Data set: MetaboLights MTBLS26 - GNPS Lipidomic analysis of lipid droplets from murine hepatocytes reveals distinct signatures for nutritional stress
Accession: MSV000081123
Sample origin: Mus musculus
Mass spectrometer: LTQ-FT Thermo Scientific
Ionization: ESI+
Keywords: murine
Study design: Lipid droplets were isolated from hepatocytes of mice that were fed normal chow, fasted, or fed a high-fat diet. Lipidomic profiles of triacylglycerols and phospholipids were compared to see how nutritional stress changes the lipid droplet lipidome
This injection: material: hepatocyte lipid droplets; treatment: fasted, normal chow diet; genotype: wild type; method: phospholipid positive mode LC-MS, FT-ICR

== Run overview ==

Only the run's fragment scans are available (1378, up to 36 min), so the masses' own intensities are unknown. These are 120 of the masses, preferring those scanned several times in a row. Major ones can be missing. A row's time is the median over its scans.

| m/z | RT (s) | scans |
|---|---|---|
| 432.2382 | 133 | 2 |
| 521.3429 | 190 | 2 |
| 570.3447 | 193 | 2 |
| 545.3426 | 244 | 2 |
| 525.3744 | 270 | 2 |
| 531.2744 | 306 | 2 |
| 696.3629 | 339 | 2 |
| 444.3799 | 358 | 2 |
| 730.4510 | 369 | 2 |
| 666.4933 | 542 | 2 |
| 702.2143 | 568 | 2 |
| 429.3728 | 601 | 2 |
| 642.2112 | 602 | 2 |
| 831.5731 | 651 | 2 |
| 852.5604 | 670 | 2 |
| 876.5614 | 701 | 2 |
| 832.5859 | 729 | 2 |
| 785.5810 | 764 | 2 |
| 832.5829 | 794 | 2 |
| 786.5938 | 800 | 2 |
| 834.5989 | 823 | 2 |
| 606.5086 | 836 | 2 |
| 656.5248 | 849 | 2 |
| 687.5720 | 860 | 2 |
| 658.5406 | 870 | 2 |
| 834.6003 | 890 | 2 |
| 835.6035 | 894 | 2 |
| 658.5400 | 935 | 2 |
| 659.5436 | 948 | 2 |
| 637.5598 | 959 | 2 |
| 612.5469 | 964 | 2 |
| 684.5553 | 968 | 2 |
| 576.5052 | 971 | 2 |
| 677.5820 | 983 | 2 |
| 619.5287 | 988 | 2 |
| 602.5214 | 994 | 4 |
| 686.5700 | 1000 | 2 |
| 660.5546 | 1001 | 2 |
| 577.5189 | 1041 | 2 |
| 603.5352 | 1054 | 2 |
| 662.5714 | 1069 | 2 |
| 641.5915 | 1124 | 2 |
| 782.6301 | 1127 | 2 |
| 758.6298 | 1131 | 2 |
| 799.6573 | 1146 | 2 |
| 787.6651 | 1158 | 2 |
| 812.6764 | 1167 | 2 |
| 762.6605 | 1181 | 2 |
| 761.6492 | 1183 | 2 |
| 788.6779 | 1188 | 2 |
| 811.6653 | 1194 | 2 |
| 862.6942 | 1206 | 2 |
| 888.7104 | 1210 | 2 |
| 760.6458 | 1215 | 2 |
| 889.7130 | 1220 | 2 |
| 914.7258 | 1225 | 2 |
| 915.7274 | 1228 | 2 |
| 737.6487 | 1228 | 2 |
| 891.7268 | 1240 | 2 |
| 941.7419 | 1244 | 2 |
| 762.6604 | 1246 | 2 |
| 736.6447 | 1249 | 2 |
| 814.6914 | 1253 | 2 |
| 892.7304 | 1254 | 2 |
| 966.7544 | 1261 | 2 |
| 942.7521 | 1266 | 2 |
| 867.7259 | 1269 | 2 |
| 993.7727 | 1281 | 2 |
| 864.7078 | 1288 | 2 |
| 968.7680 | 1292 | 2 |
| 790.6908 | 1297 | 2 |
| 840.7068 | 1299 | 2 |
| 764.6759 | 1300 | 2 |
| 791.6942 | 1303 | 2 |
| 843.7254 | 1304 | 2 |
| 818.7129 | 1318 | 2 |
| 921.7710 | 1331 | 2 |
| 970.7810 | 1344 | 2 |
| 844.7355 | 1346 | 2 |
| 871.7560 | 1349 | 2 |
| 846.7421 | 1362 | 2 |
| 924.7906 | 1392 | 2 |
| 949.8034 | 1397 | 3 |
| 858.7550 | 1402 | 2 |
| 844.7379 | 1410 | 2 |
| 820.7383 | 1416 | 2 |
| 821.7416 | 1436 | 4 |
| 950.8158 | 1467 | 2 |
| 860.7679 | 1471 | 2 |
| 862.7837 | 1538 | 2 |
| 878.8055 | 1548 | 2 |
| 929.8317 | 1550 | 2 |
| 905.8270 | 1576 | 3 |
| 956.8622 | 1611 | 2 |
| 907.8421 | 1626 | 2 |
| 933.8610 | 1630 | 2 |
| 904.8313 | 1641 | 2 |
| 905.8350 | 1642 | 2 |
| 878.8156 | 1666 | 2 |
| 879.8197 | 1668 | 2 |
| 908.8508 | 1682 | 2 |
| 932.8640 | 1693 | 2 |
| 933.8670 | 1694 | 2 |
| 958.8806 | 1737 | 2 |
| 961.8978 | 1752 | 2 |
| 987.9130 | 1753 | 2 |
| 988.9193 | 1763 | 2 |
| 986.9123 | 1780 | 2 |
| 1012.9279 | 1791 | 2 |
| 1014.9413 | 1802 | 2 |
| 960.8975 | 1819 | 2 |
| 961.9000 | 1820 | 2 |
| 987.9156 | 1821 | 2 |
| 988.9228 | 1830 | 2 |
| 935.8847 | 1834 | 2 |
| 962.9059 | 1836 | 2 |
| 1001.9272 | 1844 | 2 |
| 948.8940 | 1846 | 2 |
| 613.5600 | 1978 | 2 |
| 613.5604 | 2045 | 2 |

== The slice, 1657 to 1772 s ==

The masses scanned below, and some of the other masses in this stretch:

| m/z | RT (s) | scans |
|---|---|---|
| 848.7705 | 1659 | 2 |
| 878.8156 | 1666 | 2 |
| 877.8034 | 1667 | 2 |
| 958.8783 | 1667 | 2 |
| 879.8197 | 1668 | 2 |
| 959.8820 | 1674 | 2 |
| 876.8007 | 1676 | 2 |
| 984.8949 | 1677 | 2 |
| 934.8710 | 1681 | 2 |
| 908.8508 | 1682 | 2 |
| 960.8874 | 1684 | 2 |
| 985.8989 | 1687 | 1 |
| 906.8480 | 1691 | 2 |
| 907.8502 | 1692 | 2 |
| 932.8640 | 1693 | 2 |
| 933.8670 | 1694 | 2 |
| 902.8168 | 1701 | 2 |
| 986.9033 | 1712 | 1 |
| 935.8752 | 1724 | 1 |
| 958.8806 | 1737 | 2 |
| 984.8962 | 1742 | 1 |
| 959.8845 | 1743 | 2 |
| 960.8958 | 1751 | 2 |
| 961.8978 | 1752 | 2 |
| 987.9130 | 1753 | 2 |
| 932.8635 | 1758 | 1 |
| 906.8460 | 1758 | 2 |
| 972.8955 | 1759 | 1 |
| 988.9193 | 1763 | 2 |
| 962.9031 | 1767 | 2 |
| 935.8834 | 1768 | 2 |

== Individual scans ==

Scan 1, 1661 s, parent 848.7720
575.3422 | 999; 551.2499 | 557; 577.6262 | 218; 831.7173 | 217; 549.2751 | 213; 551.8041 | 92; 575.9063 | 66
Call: Best ion formula, uncertain: C53H102NO6+. Some main peaks are unassigned, so the spectrum may be mixed.

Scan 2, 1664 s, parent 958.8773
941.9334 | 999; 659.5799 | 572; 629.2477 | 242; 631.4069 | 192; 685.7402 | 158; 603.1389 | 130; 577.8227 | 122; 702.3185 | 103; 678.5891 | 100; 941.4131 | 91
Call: Best ion formula, uncertain: C61H116NO6+. This scan alone may not settle the call. Some main peaks are unassigned, so the spectrum may be mixed.

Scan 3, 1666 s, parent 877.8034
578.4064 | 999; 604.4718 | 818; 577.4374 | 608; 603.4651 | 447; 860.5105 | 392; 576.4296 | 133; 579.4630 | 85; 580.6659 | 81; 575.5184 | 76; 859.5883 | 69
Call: Best ion formula, uncertain: C55H106NO6+. What was isolated is the M+1 isotope of that ion.

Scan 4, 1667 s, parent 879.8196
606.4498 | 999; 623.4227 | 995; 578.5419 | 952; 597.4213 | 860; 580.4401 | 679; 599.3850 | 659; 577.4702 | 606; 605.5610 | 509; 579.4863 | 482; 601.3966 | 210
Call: Best ion formula, uncertain: C55H108NO6+. What was isolated is the M+1 isotope of that ion.

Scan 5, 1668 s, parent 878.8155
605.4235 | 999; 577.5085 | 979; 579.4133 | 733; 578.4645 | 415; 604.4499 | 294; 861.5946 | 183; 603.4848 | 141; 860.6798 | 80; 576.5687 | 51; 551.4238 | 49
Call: Best ion formula, uncertain: C55H108NO6+. This scan alone may not settle the call. Some main peaks are unassigned, so the spectrum may be mixed.

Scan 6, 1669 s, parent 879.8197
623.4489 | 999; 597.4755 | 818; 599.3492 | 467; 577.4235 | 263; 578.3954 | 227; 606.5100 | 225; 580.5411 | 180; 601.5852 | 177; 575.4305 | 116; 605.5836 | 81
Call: Best ion formula, uncertain: C55H108NO6+. What was isolated is the M+1 isotope of that ion.

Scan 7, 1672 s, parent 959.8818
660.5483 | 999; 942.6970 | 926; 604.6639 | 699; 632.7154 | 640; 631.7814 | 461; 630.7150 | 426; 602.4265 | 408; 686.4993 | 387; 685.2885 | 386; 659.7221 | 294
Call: Best ion formula, uncertain: C61H116NO6+. What was isolated is the M+1 isotope of that ion.

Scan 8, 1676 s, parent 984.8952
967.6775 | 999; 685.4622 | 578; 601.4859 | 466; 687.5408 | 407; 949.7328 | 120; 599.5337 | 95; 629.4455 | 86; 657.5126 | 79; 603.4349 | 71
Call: Best ion formula, uncertain: C63H118NO6+. Some main peaks are unassigned, so the spectrum may be mixed.

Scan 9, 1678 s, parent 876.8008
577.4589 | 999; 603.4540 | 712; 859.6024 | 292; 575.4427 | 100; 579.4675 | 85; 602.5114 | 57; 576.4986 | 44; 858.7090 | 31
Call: Best ion formula, uncertain: C55H106NO6+. This scan alone may not settle the call. Some main peaks are unassigned, so the spectrum may be mixed.

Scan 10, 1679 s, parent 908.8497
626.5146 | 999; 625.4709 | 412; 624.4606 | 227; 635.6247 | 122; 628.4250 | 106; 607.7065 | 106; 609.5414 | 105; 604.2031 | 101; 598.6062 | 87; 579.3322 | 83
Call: Best ion formula, uncertain: C57H112NO6+. What was isolated is the M+2 isotope of that ion.

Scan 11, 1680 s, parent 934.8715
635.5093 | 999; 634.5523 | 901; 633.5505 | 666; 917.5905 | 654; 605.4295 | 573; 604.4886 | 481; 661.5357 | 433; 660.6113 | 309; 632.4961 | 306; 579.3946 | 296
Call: Best ion formula, uncertain: C59H114NO6+. What was isolated is the M+2 isotope of that ion.

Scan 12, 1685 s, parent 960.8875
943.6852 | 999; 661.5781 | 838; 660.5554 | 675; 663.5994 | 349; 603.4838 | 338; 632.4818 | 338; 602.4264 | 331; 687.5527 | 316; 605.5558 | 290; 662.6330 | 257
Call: Best ion formula, uncertain: C61H118NO6+. This scan alone may not settle the call. Some main peaks are unassigned, so the spectrum may be mixed.

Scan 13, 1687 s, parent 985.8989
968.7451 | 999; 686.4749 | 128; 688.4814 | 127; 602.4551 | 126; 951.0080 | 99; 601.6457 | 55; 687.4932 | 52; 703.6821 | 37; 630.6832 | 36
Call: Best ion formula, uncertain: C63H118NO6+. What was isolated is the M+1 isotope of that ion.

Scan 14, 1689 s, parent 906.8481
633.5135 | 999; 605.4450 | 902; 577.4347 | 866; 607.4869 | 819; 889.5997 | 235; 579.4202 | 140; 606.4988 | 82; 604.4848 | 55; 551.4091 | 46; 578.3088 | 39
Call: Best ion formula, uncertain: C57H112NO6+. This scan alone may not settle the call. Some main peaks are unassigned, so the spectrum may be mixed.

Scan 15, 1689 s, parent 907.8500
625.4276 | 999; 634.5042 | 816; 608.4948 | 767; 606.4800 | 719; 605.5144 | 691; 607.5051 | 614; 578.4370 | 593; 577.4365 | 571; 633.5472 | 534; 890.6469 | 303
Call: Best ion formula, uncertain: C57H112NO6+. What was isolated is the M+1 isotope of that ion.

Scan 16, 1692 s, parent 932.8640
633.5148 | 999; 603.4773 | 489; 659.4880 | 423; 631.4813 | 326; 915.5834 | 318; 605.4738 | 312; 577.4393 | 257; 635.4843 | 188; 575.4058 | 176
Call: Best ion formula, uncertain: C59H114NO6+. This scan alone may not settle the call. Some main peaks are unassigned, so the spectrum may be mixed.

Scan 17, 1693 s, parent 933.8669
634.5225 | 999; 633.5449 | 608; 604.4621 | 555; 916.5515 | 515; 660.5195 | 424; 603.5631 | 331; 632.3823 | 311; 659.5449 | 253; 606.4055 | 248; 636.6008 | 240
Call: Best ion formula, uncertain: C59H114NO6+. What was isolated is the M+1 isotope of that ion.

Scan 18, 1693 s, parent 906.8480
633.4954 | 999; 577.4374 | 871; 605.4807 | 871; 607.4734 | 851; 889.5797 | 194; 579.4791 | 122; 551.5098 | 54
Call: Best ion formula, uncertain: C57H112NO6+. This scan alone may not settle the call. Some main peaks are unassigned, so the spectrum may be mixed.

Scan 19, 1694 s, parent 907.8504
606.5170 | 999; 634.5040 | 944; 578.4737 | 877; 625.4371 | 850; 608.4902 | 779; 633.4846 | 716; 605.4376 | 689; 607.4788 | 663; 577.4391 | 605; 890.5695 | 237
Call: Best ion formula, uncertain: C57H112NO6+. What was isolated is the M+1 isotope of that ion.

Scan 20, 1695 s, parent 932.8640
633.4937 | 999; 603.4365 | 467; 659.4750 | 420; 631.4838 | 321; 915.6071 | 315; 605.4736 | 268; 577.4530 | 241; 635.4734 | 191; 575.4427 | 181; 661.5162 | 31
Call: Best ion formula, uncertain: C59H114NO6+. This scan alone may not settle the call. Some main peaks are unassigned, so the spectrum may be mixed.

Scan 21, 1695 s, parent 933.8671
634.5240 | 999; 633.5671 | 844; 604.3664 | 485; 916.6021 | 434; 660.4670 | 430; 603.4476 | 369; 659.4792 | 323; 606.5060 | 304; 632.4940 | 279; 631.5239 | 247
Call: Best ion formula, uncertain: C59H114NO6+. What was isolated is the M+1 isotope of that ion.

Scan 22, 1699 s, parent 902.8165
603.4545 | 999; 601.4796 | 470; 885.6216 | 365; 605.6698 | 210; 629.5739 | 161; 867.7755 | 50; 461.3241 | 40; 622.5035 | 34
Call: Ion formula C57H108NO6+; adduct and structure open. Some main peaks are unassigned, so the spectrum may be mixed.

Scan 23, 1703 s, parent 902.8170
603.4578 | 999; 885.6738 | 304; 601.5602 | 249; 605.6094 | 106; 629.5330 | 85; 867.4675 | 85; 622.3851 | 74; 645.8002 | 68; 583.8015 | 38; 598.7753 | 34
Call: Best ion formula, uncertain: C57H108NO6+. Some main peaks are unassigned, so the spectrum may be mixed.

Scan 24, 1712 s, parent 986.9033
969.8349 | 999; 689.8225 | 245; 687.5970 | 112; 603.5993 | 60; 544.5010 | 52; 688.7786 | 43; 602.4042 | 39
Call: Best ion formula, uncertain: C63H120NO6+. This scan alone may not settle the call. Some main peaks are unassigned, so the spectrum may be mixed.

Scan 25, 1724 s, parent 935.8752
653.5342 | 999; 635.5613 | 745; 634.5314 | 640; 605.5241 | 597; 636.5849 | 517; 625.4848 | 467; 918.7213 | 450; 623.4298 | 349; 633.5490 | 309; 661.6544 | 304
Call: Best ion formula, uncertain: C59H116NO6+. What was isolated is the M+1 isotope of that ion.

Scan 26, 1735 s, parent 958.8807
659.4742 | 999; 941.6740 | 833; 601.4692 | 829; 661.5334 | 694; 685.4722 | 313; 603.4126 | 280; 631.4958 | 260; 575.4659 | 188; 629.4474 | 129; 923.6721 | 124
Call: Best ion formula, uncertain: C61H116NO6+. This scan alone may not settle the call. Some main peaks are unassigned, so the spectrum may be mixed.

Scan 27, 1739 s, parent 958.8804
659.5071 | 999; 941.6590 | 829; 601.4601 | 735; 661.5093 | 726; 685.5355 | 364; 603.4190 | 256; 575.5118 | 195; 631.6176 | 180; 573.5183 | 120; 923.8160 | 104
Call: Best ion formula, uncertain: C61H116NO6+. Some main peaks are unassigned, so the spectrum may be mixed.

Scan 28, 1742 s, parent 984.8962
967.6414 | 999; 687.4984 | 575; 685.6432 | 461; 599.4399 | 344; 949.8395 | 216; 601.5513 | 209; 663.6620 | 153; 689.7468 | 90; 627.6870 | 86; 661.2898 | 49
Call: Best ion formula, uncertain: C63H118NO6+. Some main peaks are unassigned, so the spectrum may be mixed.

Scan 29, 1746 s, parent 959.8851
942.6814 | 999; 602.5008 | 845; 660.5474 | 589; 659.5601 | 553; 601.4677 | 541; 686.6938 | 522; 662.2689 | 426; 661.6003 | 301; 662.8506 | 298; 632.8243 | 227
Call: Best ion formula, uncertain: C61H116NO6+. What was isolated is the M+1 isotope of that ion.

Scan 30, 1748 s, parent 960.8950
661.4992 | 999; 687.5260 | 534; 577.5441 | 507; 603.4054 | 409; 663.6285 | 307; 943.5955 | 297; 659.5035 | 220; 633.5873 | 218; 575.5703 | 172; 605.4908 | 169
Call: Best ion formula, uncertain: C61H118NO6+. Some main peaks are unassigned, so the spectrum may be mixed.

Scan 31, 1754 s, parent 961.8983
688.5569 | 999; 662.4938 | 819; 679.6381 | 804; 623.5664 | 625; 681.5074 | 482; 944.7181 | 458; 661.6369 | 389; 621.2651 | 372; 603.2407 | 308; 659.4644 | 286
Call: Best ion formula, uncertain: C61H118NO6+. What was isolated is the M+1 isotope of that ion.

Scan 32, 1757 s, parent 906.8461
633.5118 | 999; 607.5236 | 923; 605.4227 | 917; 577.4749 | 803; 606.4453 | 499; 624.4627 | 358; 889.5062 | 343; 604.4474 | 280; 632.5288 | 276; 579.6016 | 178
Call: Best ion formula, uncertain: C57H112NO6+. This scan alone may not settle the call. Some main peaks are unassigned, so the spectrum may be mixed.

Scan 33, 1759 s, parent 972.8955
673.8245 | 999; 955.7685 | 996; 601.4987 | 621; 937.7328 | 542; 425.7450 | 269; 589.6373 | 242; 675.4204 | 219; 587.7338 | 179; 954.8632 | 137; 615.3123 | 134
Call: Best ion formula, uncertain: C62H118NO6+. Some main peaks are unassigned, so the spectrum may be mixed.

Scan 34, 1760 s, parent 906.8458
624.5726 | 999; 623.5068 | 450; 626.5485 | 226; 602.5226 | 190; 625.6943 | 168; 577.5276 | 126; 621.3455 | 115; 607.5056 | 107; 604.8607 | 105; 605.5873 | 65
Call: Likely formula C57H108O6 ([M+NH4]+, ion C57H112NO6+).

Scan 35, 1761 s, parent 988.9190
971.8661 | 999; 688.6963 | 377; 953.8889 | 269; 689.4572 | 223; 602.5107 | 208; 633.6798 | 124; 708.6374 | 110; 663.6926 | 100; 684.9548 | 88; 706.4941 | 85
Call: Best ion formula, uncertain: C63H120NO6+. What was isolated is the M+2 isotope of that ion.

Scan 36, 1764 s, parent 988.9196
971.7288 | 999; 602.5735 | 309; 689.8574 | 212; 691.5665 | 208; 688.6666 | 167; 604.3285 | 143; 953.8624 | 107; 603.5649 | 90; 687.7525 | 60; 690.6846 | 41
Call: Best ion formula, uncertain: C63H120NO6+. What was isolated is the M+2 isotope of that ion.

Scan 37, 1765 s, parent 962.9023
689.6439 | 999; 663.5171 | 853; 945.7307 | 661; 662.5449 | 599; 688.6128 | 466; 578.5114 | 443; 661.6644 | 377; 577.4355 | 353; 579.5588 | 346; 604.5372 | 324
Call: Best ion formula, uncertain: C61H120NO6+. Some main peaks are unassigned, so the spectrum may be mixed.

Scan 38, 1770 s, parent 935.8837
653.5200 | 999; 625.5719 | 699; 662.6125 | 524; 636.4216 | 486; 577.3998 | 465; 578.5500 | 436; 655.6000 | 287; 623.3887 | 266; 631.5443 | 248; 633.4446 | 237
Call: Best ion formula, uncertain: C59H116NO6+. What was isolated is the M+1 isotope of that ion.

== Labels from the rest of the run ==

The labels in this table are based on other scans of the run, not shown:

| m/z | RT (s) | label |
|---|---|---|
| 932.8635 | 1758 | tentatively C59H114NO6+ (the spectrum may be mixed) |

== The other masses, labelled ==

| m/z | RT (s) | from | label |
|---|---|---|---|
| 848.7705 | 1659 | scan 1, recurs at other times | tentatively C53H102NO6+ (the spectrum may be mixed) (perhaps background, or a peak's tail) |
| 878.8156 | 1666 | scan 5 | tentatively C55H108NO6+ (the spectrum may be mixed) |
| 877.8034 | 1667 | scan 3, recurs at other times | perhaps an isotope peak of C55H106NO6+ (perhaps background, or a peak's tail) |
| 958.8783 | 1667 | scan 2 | tentatively C61H116NO6+ (the spectrum may be mixed) |
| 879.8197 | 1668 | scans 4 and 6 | perhaps an isotope peak of C55H108NO6+ |
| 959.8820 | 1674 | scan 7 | perhaps an isotope peak of C61H116NO6+ |
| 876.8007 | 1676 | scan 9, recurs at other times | tentatively C55H106NO6+ (the spectrum may be mixed) (perhaps background, or a peak's tail) |
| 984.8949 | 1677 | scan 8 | tentatively C63H118NO6+ (the spectrum may be mixed) |
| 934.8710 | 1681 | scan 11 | perhaps an isotope peak of C59H114NO6+ |
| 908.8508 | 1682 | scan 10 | perhaps an isotope peak of C57H112NO6+ |
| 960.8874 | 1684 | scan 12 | tentatively C61H118NO6+ (the spectrum may be mixed) |
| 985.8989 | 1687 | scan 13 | perhaps an isotope peak of C63H118NO6+ |
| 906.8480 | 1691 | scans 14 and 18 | tentatively C57H112NO6+ (the spectrum may be mixed) |
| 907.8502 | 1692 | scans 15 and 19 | perhaps an isotope peak of C57H112NO6+ |
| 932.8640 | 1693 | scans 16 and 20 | tentatively C59H114NO6+ (the spectrum may be mixed) |
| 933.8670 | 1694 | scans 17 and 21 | perhaps an isotope peak of C59H114NO6+ |
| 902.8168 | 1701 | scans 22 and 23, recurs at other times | probably C57H108NO6+ (the spectrum may be mixed) (perhaps background, or a peak's tail) |
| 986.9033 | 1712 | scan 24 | tentatively C63H120NO6+ (the spectrum may be mixed) |
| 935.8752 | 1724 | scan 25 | perhaps an isotope peak of C59H116NO6+ |
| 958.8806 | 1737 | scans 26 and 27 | tentatively C61H116NO6+ (the spectrum may be mixed) |
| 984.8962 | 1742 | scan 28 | tentatively C63H118NO6+ (the spectrum may be mixed) |
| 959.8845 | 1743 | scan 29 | perhaps an isotope peak of C61H116NO6+ |
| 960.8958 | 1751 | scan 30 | tentatively C61H118NO6+ (the spectrum may be mixed) |
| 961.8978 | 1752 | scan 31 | perhaps an isotope peak of C61H118NO6+ |
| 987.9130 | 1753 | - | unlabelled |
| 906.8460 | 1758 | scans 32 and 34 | probably C57H108O6 [M+NH4]+ |
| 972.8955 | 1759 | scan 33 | tentatively C62H118NO6+ (the spectrum may be mixed) |
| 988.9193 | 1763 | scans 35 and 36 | perhaps an isotope peak of C63H120NO6+ |
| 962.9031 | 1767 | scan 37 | tentatively C61H120NO6+ (the spectrum may be mixed) |
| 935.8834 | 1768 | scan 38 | perhaps an isotope peak of C59H116NO6+ |